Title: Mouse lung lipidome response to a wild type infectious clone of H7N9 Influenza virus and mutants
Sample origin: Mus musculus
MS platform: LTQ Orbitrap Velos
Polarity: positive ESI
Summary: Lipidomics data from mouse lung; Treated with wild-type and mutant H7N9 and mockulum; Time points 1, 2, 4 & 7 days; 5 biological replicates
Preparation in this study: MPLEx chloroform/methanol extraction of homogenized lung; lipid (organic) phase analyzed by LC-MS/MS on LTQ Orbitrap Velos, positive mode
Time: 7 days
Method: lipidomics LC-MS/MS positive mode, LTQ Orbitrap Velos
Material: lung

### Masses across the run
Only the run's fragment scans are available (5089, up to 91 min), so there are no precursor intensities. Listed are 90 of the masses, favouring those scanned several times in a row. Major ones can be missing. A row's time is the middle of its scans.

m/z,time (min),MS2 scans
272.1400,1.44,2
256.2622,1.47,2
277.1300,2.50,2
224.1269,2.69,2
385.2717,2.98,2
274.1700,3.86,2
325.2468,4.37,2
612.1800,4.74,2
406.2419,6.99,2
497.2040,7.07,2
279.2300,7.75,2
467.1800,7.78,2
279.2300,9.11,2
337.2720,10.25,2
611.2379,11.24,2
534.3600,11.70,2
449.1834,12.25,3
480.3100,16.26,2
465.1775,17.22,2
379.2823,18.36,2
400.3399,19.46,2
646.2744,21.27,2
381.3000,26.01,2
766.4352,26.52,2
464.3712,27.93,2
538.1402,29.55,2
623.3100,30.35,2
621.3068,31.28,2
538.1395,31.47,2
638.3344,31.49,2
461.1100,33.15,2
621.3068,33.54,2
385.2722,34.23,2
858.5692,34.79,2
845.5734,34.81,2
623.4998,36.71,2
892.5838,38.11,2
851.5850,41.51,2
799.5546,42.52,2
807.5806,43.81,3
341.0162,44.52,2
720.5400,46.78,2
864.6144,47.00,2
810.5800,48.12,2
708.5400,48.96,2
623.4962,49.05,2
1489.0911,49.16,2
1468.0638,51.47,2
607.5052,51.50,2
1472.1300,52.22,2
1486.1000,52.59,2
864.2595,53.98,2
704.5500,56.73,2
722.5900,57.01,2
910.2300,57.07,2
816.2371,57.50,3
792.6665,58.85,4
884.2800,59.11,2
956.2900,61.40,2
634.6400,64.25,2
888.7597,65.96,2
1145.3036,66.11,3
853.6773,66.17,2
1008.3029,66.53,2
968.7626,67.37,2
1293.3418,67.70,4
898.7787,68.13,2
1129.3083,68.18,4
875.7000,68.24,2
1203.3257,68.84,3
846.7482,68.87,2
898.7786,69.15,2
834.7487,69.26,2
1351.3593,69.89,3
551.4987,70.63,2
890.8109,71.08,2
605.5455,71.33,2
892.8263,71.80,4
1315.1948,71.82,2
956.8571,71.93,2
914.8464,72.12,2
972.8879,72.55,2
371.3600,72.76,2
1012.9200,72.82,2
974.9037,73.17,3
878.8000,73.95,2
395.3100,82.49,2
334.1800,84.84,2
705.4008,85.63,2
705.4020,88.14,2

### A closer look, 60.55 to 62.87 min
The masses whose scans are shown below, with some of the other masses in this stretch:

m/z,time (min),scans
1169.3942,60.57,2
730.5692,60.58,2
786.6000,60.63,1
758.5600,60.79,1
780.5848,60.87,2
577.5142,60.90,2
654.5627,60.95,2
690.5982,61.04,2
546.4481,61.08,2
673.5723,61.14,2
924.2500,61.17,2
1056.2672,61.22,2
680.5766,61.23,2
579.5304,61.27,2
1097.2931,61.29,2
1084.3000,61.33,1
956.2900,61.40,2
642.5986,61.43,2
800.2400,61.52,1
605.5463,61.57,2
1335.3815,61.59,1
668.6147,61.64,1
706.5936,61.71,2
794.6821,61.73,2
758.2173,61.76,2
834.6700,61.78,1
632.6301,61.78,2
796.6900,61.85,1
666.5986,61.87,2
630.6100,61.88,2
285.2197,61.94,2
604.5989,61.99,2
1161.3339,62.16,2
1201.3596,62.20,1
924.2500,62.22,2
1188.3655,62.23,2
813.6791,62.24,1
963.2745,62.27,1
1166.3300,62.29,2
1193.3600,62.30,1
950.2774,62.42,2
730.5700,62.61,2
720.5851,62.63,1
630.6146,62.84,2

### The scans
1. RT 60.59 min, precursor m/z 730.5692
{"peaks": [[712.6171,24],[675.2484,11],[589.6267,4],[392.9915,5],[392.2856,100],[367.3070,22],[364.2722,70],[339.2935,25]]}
Ion formula C41H81NO7P+; adduct and structure open. A better scan would help confirm this.

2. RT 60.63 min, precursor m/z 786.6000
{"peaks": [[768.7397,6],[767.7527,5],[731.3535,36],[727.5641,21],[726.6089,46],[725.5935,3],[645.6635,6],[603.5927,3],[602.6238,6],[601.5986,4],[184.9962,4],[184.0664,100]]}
Ion formula probably C44H85NO8P+. A better scan would help confirm this.

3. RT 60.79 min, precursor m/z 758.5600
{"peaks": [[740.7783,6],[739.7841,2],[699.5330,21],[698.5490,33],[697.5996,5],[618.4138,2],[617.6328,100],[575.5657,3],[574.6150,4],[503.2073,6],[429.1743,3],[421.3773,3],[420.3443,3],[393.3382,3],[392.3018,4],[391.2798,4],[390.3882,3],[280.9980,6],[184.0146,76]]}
Ion formula probably C40H82NNaO8P+. Another ion of the same compound would help confirm this.

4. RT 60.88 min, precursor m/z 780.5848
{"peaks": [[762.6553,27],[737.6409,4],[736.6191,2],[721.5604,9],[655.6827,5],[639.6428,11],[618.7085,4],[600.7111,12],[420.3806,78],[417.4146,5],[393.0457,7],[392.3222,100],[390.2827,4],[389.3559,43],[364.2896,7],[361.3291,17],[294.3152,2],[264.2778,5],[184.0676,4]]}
Ion formula probably C45H83NO7P+.

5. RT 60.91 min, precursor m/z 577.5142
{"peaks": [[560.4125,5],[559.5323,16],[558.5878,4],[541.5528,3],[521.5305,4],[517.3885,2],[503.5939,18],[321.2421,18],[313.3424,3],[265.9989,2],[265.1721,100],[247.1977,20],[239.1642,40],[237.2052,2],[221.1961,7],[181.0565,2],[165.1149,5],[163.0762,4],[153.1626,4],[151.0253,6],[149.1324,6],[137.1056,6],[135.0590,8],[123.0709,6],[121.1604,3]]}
Ion formula C37H69O4+; adduct and structure open. A better scan would help confirm this.

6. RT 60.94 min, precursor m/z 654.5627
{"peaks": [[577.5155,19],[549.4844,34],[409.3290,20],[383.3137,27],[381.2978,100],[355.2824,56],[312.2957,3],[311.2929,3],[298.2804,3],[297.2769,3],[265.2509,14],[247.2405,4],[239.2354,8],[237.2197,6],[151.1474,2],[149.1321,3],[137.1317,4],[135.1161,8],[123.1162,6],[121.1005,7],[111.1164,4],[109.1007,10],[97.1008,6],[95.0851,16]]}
Ion formula probably C39H76NO6+.
Fragment ions: 95.0851 C7H11+; 97.1008 C7H13+; 109.1007 C8H13+; 111.1164 C8H15+; 121.1005 C9H13+; 123.1162 C9H15+; 135.1161 C10H15+; 237.2197 C16H29O+; 239.2354 C16H31O+; 265.2509 C18H33O+; 355.2824 C21H39O4+; 381.2978 C23H41O4+; 383.3137 C23H43O4+; 409.3290 C25H45O4+; 549.4844 C35H65O4+ (C4H11NO2 lost); 577.5155 C37H69O4+ (C2H7NO2 lost)

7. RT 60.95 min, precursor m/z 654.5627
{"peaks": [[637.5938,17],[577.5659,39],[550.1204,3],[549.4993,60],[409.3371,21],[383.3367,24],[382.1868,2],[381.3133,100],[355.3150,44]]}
Ion formula C39H76NO6+; adduct and structure open. A better scan would help confirm this.

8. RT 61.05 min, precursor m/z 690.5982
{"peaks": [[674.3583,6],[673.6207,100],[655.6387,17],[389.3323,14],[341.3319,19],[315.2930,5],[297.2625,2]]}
Reads as inorganic or metal-containing ion. Confidence 0.80.

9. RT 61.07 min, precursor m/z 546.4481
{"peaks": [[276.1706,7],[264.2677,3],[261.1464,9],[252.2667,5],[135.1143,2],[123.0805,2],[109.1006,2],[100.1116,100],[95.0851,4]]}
Ion formula probably C34H60NO4+. A better scan would help confirm this. Confidence 0.70.
Fragment ions: 100.1116 C6H14N+; 252.2667 C17H34N+; 261.1464 C16H21O3+

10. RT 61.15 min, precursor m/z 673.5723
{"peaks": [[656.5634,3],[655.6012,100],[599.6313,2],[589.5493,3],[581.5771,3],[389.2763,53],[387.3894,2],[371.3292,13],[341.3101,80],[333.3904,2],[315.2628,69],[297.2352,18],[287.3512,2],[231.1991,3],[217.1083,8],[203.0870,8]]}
Ion formula probably C43H77O5+. Much of the strong signal is not assigned to this ion.

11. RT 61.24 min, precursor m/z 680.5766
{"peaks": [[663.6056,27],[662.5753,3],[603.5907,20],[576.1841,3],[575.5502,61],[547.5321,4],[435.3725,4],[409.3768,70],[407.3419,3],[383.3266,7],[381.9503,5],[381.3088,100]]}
Ion formula C41H78NO6+; adduct and structure open. A better scan would help confirm this.

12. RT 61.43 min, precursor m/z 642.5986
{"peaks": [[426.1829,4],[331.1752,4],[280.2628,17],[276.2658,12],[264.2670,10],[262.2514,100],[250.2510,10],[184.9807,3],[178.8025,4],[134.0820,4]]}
Ion formula probably C39H80NO5+. A better scan would help confirm this. Confidence 0.82.
Fragment ions: 250.2510 C17H32N+; 262.2514 C18H32N+; 264.2670 C18H34N+; 280.2628 C18H34NO+

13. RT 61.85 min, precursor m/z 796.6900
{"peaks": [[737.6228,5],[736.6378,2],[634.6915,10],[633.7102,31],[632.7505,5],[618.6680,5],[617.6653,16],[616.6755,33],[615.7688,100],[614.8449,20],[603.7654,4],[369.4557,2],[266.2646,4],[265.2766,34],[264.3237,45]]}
Ion formula probably C48H92NO7+. What was isolated is the M+2 isotope of that ion.

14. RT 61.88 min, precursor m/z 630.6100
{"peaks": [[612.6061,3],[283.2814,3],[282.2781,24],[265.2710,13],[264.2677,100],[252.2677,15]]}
Likely formula C42H81NO3 ([M+H-H2O]+, ion C42H80NO2+). Confidence 1.00.
Fragment ions: 252.2677 C17H34N+; 264.2677 C18H34N+; 282.2781 C18H36NO+

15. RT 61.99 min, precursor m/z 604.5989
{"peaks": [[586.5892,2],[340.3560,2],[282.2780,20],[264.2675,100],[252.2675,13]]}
The fragments point to ceramide: Cer 18:1;O2/22:0, C40H79NO3, [M+H-H2O]+.
Fragment ions: 252.2675 C17H34N+; 264.2675 C18H34N+; 282.2780 C18H36NO+

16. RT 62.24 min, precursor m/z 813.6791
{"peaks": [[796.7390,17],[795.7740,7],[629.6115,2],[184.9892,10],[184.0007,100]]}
Likely the lipid SM 42:2;O2 (C47H93N2O6P, [M+H]+). Another ion of the same compound would help confirm this. Confidence 0.87.
Fragment ions: 184.0007 C3H7NO6P+

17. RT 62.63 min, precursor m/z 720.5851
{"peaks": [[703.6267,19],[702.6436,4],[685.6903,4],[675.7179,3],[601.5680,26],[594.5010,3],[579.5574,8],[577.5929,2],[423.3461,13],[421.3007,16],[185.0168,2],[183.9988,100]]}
Ion formula probably C40H83NO7P+. Confidence 0.76.
Fragment ions: 183.9988 C3H7NO6P+; 601.5680 C37H78O3P+ (C3H5NO4 lost)

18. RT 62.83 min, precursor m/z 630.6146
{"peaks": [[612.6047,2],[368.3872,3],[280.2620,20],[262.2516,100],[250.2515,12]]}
Ion formula C42H80NO2+; adduct and structure open. Confidence 1.00. Likely class: Fatty Acyls.
Fragment ions: 250.2515 C17H32N+; 262.2516 C18H32N+; 280.2620 C18H34NO+

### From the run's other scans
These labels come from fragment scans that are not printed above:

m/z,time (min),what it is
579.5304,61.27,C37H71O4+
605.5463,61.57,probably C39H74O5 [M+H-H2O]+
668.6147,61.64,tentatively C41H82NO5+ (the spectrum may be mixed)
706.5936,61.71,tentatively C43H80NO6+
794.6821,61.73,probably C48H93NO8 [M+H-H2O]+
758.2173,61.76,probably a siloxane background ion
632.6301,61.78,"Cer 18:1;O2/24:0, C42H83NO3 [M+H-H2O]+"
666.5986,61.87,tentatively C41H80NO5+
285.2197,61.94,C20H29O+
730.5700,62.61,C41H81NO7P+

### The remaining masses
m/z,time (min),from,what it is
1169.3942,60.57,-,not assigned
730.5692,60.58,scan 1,probably C41H81NO7P+
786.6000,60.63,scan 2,tentatively C44H85NO8P+
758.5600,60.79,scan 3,tentatively C40H82NNaO8P+
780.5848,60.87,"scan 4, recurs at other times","tentatively C45H83NO7P+ (perhaps background, or a peak's tail)"
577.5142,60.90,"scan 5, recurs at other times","probably C37H69O4+ (perhaps background, or a peak's tail)"
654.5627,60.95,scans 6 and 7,tentatively C39H76NO6+
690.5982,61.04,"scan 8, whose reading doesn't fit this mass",not assigned
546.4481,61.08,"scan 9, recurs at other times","tentatively C34H60NO4+ (perhaps background, or a peak's tail)"
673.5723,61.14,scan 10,tentatively C43H77O5+ (the spectrum may be mixed)
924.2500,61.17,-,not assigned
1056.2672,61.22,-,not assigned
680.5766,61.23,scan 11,probably C41H78NO6+
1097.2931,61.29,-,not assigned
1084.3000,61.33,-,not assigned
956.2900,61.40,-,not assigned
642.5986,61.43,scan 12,tentatively C39H80NO5+
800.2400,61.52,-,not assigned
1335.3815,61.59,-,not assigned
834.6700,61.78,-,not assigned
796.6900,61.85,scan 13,perhaps an isotope peak of C48H92NO7+
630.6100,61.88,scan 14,probably C42H81NO3 [M+H-H2O]+
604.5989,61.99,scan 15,"Cer 18:1;O2/22:0, C40H79NO3 [M+H-H2O]+"
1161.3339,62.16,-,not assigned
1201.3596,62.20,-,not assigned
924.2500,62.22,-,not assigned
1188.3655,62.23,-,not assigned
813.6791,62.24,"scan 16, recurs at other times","likely SM 42:2;O2, C47H93N2O6P [M+H]+ (perhaps background, or a peak's tail)"
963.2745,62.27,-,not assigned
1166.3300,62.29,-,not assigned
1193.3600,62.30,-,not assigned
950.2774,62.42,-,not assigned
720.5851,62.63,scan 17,tentatively C40H83NO7P+
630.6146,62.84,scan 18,C42H80NO2+